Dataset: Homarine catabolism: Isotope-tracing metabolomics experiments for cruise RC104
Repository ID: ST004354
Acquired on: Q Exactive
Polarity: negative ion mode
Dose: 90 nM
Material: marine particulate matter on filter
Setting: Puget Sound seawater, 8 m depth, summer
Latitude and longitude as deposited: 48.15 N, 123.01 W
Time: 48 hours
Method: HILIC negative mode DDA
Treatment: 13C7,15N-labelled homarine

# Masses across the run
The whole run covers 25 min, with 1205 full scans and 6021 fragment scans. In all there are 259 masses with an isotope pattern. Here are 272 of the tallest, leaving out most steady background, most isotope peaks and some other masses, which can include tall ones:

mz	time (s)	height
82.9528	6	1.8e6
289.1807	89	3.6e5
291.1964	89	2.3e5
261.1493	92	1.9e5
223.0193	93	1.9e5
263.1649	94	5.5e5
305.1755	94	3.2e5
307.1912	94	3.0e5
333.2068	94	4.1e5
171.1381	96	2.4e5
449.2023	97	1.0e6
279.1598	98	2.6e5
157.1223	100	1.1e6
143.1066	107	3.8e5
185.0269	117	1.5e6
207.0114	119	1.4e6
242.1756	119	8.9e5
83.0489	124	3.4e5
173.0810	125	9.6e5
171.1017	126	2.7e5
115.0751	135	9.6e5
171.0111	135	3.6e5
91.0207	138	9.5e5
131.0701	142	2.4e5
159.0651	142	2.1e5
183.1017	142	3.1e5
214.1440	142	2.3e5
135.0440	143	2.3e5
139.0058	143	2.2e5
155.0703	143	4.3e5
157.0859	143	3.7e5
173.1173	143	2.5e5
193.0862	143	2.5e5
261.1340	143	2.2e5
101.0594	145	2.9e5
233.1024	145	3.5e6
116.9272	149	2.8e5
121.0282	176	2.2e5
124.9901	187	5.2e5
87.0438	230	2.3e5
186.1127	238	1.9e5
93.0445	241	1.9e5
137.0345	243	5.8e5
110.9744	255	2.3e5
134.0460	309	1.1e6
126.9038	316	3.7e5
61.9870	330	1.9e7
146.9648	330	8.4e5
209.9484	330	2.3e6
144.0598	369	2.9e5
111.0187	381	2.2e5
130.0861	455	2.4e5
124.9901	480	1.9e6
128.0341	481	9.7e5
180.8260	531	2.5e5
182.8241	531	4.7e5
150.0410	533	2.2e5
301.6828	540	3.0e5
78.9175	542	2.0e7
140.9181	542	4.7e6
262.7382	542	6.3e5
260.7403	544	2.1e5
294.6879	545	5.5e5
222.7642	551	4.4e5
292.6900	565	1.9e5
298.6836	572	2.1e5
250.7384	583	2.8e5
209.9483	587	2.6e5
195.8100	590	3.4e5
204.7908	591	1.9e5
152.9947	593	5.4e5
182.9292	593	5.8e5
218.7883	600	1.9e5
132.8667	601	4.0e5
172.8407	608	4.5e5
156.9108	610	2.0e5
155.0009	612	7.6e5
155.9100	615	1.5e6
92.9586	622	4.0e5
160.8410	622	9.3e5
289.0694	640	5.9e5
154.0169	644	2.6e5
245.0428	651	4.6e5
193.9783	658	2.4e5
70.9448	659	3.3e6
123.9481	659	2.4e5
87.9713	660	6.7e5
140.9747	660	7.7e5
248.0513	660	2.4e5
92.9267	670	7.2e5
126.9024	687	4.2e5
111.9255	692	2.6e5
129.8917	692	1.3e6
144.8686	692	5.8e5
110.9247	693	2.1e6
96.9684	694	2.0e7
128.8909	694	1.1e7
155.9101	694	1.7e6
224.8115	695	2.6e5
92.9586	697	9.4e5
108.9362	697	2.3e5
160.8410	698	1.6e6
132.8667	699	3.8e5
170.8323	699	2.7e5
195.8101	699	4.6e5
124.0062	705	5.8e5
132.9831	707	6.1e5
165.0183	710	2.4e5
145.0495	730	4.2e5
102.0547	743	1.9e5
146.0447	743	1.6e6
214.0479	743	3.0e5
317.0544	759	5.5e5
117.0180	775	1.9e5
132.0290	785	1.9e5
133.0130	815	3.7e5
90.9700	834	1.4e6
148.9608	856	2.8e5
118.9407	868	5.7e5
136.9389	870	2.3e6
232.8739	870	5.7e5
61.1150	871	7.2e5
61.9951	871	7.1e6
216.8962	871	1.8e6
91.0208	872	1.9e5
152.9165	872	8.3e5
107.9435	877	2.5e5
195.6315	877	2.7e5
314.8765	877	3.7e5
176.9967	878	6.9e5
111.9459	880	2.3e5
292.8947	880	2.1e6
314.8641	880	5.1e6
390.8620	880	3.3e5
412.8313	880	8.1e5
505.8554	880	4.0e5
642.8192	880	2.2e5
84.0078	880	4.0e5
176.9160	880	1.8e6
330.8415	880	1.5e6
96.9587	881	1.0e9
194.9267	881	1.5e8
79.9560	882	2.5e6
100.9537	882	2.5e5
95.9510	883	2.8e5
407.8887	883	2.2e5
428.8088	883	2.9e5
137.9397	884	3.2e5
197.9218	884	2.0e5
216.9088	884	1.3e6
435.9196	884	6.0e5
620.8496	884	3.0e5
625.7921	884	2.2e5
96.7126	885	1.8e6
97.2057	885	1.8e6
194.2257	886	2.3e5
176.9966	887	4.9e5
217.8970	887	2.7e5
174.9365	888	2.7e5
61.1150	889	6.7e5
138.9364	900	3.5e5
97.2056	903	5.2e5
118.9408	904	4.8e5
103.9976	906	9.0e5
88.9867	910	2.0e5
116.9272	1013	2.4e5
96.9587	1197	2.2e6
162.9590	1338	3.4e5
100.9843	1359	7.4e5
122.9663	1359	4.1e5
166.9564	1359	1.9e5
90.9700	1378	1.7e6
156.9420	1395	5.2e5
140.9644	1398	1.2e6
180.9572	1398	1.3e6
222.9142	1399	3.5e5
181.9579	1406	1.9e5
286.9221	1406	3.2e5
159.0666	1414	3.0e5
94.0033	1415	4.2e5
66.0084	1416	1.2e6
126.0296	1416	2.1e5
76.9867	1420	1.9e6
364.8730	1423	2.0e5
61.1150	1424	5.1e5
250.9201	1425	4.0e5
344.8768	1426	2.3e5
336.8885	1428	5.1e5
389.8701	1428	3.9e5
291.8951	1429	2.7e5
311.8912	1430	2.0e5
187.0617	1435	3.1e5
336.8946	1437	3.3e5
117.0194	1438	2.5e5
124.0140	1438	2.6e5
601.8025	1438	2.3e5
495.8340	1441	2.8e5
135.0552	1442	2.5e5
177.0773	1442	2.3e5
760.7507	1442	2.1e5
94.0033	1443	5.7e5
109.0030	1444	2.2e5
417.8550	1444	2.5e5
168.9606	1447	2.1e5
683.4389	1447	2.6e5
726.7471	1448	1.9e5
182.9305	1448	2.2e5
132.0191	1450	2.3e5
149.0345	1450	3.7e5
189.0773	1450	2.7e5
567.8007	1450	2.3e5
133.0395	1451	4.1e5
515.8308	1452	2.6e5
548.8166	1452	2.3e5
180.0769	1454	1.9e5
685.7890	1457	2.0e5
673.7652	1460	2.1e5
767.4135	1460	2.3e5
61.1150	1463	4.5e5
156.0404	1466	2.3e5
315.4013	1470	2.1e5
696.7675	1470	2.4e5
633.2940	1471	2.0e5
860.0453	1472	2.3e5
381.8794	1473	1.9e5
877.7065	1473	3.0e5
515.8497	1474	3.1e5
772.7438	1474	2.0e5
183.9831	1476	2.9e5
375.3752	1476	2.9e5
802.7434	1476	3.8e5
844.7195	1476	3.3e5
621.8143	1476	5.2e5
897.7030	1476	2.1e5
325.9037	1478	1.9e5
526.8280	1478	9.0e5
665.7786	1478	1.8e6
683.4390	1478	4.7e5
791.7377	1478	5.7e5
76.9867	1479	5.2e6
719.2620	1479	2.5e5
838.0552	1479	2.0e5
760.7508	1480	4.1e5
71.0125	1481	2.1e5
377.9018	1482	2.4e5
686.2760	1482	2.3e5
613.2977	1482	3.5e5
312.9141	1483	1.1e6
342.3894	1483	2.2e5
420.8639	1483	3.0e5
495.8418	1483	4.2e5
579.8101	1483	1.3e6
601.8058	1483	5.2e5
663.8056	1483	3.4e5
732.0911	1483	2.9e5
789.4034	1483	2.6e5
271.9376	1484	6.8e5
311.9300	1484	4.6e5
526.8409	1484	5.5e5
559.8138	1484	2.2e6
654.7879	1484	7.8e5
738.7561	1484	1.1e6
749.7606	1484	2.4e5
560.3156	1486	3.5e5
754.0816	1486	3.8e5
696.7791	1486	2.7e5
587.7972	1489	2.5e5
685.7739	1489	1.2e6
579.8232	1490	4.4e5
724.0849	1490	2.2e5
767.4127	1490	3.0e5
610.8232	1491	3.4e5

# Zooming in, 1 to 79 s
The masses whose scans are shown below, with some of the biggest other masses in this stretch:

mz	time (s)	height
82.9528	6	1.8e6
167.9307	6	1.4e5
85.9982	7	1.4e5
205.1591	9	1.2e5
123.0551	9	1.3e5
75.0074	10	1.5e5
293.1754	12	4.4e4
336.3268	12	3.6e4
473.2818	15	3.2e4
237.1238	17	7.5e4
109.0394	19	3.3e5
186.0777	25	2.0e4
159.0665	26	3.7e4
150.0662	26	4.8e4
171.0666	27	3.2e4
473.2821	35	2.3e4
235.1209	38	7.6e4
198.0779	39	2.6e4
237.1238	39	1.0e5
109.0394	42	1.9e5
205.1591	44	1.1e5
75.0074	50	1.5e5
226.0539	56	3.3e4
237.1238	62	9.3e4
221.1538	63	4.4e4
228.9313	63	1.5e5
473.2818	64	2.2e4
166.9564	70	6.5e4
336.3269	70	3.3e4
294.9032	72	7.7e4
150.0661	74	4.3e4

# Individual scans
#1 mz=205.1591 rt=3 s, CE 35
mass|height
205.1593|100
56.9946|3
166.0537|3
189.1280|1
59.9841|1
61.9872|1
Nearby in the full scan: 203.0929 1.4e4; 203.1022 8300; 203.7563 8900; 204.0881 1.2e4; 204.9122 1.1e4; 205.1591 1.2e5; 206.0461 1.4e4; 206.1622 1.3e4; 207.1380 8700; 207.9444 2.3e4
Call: Ion formula probably C14H21O-. This scan alone may not settle the call.

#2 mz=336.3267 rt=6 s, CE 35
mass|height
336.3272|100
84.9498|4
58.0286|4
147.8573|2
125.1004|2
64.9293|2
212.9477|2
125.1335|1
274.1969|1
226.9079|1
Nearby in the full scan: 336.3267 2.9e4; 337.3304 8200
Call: Ion C22H42NO-, likely [M-H]- of C22H43NO; structure open.

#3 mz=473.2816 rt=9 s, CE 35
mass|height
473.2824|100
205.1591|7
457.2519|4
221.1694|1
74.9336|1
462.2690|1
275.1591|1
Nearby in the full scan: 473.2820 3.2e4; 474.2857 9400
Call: Ion formula probably C28H42O4P-. This scan alone may not settle the call.

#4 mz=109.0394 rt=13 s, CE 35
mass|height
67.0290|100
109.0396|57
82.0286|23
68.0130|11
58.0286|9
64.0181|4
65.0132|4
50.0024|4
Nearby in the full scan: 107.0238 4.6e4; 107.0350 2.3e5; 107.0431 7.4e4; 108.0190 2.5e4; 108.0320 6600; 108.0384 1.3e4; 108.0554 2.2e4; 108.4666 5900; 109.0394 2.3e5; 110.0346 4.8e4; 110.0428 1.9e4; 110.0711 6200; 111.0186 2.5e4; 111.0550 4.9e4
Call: Precursor loses HCN to 82.0286, C2H2O to 67.0290. Formula: undetermined. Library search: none.

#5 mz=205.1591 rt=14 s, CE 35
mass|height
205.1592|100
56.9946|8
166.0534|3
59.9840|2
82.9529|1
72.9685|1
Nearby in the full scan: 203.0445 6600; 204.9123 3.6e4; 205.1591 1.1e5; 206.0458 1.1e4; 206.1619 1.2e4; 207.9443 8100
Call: Ion formula probably C14H21O-. This scan alone may not settle the call.

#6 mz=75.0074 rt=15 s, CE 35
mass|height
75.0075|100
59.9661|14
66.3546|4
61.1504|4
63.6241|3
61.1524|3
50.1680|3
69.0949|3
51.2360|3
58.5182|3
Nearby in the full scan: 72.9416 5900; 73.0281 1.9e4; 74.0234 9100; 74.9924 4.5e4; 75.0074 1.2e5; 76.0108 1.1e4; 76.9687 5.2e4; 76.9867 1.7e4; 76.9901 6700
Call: Likely inorganic or metal-containing ion. This scan alone may not settle the call.

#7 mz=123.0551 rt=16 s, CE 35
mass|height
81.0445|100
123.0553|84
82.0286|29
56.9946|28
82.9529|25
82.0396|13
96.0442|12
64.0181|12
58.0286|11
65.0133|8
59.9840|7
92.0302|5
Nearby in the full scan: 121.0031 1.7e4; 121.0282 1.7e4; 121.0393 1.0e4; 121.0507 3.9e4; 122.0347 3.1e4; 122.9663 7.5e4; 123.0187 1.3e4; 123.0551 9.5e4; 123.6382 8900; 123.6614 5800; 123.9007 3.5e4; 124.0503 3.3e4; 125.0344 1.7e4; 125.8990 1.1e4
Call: Precursor loses HCN to 96.0442, C2H2O to 81.0445. Formula: undetermined. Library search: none.

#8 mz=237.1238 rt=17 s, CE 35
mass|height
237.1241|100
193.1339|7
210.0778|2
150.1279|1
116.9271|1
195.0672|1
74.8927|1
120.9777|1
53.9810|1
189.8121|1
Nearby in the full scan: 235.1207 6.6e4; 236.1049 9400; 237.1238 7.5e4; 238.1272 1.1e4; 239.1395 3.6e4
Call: Ion formula probably C12H17N2O3-.

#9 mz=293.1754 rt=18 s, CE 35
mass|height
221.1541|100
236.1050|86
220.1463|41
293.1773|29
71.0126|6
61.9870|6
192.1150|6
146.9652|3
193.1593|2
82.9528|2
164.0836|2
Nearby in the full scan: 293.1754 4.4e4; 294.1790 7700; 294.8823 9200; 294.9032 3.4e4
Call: Ion formula C17H25O4-; adduct and structure open. This scan alone may not settle the call.

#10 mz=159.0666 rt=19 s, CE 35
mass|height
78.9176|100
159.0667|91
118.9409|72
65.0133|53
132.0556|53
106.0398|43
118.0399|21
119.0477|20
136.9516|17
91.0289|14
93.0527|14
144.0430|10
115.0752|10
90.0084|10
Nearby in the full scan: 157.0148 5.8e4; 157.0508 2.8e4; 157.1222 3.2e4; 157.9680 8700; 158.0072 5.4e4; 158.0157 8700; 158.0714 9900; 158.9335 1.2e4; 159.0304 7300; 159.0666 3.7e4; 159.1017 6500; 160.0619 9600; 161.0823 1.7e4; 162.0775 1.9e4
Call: Ion formula probably C8H7N4-. This scan alone may not settle the call.

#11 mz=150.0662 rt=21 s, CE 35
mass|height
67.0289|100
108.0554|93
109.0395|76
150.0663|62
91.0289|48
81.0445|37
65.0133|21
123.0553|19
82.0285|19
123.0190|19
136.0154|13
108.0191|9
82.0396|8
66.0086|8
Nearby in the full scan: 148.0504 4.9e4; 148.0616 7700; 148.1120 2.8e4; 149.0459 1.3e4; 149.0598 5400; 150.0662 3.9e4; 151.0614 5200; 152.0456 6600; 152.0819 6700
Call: Precursor loses HCN to 123.0553, C2H2O to 108.0554. Formula: undetermined. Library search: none.

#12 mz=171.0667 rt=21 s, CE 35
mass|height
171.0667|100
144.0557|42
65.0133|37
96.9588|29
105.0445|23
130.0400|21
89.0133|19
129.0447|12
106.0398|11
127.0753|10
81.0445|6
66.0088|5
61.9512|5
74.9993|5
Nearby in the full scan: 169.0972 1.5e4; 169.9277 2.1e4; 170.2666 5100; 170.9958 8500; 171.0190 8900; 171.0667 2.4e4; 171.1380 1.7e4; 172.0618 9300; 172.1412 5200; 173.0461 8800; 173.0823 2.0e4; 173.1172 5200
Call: Ion formula probably C9H7N4-. This spectrum alone may not be enough to confirm it. The spectrum may be mixed.

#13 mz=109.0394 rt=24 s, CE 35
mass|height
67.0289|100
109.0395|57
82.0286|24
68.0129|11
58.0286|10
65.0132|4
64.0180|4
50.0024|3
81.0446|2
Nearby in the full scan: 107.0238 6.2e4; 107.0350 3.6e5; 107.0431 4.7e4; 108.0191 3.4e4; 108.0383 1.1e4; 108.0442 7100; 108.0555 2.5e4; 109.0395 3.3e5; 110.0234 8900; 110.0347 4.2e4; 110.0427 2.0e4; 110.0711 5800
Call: Precursor loses HCN to 82.0286, C2H2O to 67.0289. Formula: undetermined. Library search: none.

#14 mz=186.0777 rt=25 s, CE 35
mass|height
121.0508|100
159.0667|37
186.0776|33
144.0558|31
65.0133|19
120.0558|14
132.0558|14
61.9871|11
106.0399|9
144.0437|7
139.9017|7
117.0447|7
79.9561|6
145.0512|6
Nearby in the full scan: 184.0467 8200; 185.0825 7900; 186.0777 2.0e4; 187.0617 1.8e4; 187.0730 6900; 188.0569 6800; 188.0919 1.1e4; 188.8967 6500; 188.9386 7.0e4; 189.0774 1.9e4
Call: Ion formula C9H8N5-; adduct and structure open. This scan alone may not settle the call.

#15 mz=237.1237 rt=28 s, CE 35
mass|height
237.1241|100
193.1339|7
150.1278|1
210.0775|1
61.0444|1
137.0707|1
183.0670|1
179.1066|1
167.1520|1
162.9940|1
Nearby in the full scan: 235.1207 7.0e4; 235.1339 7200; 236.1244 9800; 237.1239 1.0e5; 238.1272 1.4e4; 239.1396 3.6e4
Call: Ion formula probably C12H17N2O3-.

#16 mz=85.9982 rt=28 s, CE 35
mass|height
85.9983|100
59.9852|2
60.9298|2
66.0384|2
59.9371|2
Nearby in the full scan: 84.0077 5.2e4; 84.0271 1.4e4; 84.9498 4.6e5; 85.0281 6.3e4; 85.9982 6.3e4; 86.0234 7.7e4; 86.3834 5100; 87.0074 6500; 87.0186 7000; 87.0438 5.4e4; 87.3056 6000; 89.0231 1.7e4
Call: Likely inorganic or metal-containing ion. The spectrum may be mixed.

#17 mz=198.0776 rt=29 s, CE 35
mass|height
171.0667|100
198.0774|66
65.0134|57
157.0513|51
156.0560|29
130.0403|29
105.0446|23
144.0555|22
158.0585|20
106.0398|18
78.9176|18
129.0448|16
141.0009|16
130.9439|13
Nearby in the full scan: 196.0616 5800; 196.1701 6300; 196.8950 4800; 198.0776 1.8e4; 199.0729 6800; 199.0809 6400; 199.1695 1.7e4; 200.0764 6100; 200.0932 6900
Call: Precursor loses HCN to 171.0667. By mass alone: 171.0667 C8H11O4-, 157.0513 C7H9O4-. Formula: undetermined. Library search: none.

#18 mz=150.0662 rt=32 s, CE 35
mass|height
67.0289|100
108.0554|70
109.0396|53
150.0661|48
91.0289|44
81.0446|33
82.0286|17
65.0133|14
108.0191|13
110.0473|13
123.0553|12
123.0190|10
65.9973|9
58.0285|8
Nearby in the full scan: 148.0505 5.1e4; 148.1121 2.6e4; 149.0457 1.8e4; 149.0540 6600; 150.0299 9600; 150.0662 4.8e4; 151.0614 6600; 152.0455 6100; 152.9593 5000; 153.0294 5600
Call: Precursor loses HCN to 123.0553, C2H2O to 108.0554, C3H6 to 108.0191. Formula: undetermined. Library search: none.

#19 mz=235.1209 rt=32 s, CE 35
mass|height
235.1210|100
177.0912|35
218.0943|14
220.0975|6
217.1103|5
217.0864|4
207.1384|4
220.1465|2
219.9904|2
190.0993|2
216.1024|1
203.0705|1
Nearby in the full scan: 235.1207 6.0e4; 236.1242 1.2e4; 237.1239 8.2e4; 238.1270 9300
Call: Precursor loses NH3 to 218.0943, H2O to 217.1103. Formula: undetermined. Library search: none.

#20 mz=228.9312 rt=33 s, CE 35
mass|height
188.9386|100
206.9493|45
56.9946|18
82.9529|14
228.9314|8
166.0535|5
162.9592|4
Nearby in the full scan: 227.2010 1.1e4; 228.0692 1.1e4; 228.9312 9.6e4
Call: Likely inorganic or metal-containing ion.

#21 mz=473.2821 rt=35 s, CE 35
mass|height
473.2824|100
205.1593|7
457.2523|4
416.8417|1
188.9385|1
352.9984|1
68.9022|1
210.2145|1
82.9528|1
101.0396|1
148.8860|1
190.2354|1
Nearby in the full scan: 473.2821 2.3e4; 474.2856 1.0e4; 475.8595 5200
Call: Ion formula probably C28H42O4P-. This scan alone may not settle the call.

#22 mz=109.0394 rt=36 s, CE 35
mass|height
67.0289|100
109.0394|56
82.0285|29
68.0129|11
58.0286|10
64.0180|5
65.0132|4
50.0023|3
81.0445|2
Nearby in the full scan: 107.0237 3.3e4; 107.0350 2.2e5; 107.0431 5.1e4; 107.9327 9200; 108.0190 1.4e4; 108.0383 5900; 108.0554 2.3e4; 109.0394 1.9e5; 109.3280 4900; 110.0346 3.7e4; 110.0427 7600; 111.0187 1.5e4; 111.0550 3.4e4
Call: Precursor loses HCN to 82.0285, C2H2O to 67.0289. Formula: undetermined. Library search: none.

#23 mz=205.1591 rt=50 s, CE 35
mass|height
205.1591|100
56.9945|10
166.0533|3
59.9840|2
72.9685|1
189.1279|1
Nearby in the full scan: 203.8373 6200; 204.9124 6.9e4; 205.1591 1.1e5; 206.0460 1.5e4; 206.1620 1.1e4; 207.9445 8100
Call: Ion formula probably C14H21O-. May be an in-source fragment.

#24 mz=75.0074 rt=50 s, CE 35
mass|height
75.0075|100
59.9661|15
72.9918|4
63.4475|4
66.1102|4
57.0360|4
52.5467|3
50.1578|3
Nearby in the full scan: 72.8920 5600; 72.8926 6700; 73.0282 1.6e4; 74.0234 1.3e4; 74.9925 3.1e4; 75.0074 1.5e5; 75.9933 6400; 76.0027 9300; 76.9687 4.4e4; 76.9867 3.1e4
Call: Likely inorganic or metal-containing ion. This scan alone may not settle the call.

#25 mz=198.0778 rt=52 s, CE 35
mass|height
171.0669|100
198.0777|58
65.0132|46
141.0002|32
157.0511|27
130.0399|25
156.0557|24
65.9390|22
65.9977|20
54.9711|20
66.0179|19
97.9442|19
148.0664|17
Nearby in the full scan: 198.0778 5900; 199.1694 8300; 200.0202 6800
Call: Ion formula C10H8N5-; adduct and structure open. This scan alone may not settle the call.

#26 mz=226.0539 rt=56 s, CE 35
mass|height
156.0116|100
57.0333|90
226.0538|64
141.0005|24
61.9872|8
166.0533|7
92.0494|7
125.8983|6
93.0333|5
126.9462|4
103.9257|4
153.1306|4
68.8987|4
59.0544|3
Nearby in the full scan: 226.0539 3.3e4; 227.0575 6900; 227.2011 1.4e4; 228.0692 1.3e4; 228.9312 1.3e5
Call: Ion formula probably C10H12NO3S-. This spectrum alone may not be enough to confirm it.

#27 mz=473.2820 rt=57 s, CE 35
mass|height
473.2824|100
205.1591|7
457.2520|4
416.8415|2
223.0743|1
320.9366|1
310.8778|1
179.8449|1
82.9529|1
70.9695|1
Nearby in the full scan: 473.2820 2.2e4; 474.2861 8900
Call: Ion formula C28H42O4P-; adduct and structure open. This scan alone may not settle the call.

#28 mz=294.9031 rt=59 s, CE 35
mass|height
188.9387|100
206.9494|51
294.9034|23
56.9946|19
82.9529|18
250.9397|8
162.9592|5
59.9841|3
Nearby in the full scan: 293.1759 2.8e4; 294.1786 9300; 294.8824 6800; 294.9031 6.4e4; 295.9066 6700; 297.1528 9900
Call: Likely inorganic or metal-containing ion.

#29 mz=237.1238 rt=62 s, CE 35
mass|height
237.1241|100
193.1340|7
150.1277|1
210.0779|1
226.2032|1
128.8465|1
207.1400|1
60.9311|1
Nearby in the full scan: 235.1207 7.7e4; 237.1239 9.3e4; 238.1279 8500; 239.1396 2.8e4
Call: Ion formula probably C12H17N2O3-.

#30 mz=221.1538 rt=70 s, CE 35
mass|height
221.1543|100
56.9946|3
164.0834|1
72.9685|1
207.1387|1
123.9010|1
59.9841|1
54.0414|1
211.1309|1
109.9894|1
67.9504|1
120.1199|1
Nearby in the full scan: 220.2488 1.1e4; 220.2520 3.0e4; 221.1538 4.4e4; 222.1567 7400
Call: Ion formula probably C14H21O2-. This scan alone may not settle the call.

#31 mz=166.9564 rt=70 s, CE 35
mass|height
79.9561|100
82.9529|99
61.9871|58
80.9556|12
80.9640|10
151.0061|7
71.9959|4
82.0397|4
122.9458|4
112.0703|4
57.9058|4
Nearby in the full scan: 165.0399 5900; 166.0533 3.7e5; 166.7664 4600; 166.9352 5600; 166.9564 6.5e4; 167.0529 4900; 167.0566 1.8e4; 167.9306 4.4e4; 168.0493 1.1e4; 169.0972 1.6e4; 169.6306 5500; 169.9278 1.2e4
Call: Likely inorganic or metal-containing ion.

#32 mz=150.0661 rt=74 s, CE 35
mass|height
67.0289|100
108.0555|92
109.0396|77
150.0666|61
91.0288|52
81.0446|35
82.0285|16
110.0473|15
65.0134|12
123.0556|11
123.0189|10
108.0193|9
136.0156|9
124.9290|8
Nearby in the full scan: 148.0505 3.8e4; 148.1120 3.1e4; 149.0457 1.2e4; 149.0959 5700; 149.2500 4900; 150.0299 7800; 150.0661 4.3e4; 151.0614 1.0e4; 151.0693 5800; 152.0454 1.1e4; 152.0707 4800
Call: Precursor loses HCN to 123.0556, C2H2O to 108.0555. Formula: undetermined. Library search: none.

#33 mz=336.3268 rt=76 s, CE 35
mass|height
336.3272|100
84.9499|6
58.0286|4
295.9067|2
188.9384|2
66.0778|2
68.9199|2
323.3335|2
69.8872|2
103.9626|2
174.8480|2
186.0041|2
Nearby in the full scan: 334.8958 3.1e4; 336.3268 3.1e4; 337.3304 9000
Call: Ion formula probably C22H42NO-. This scan alone may not settle the call.

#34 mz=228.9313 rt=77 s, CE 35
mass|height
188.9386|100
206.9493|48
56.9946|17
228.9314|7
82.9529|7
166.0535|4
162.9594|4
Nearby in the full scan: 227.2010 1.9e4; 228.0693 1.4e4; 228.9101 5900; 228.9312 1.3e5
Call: Likely inorganic or metal-containing ion.

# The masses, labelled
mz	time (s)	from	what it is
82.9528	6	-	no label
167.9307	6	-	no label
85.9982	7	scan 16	probably an inorganic or metal-containing ion
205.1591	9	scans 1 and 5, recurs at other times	tentatively C14H21O- (perhaps background, or a peak's tail)
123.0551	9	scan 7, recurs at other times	no label (perhaps background, or a peak's tail)
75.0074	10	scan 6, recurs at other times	probably an inorganic or metal-containing ion (perhaps background, or a peak's tail)
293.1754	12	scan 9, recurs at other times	probably C17H25O4- (perhaps background, or a peak's tail)
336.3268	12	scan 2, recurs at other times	probably C22H43NO [M-H]- (perhaps background, or a peak's tail)
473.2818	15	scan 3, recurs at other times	tentatively C28H42O4P- (perhaps background, or a peak's tail)
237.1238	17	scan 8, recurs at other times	tentatively C12H17N2O3- (perhaps background, or a peak's tail)
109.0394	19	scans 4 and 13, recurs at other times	no label (perhaps background, or a peak's tail)
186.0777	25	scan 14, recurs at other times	probably C9H8N5- (perhaps background, or a peak's tail)
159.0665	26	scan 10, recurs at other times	tentatively C8H7N4- (perhaps background, or a peak's tail)
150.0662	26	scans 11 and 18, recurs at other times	no label (perhaps background, or a peak's tail)
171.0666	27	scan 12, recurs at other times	tentatively C9H7N4- (the spectrum may be mixed) (perhaps background, or a peak's tail)
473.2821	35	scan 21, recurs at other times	tentatively C28H42O4P- (perhaps background, or a peak's tail)
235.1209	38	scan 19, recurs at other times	no label (perhaps background, or a peak's tail)
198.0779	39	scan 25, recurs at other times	probably C10H8N5- (perhaps background, or a peak's tail)
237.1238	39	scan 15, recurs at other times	tentatively C12H17N2O3- (perhaps background, or a peak's tail)
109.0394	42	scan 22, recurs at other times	no label (perhaps background, or a peak's tail)
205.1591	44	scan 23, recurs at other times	tentatively C14H21O- (perhaps background, or a peak's tail)
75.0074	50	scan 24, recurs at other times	probably an inorganic or metal-containing ion (perhaps background, or a peak's tail)
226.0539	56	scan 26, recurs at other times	tentatively C10H12NO3S- (perhaps background, or a peak's tail)
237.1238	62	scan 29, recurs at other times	tentatively C12H17N2O3- (perhaps background, or a peak's tail)
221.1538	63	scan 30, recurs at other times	tentatively C14H21O2- (perhaps background, or a peak's tail)
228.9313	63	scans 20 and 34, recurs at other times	probably an inorganic or metal-containing ion (perhaps background, or a peak's tail)
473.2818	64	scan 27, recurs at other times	probably C28H42O4P- (perhaps background, or a peak's tail)
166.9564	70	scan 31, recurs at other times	probably an inorganic or metal-containing ion (perhaps background, or a peak's tail)
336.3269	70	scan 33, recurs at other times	tentatively C22H42NO- (perhaps background, or a peak's tail)
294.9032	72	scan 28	probably an inorganic or metal-containing ion
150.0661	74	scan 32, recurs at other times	no label (perhaps background, or a peak's tail)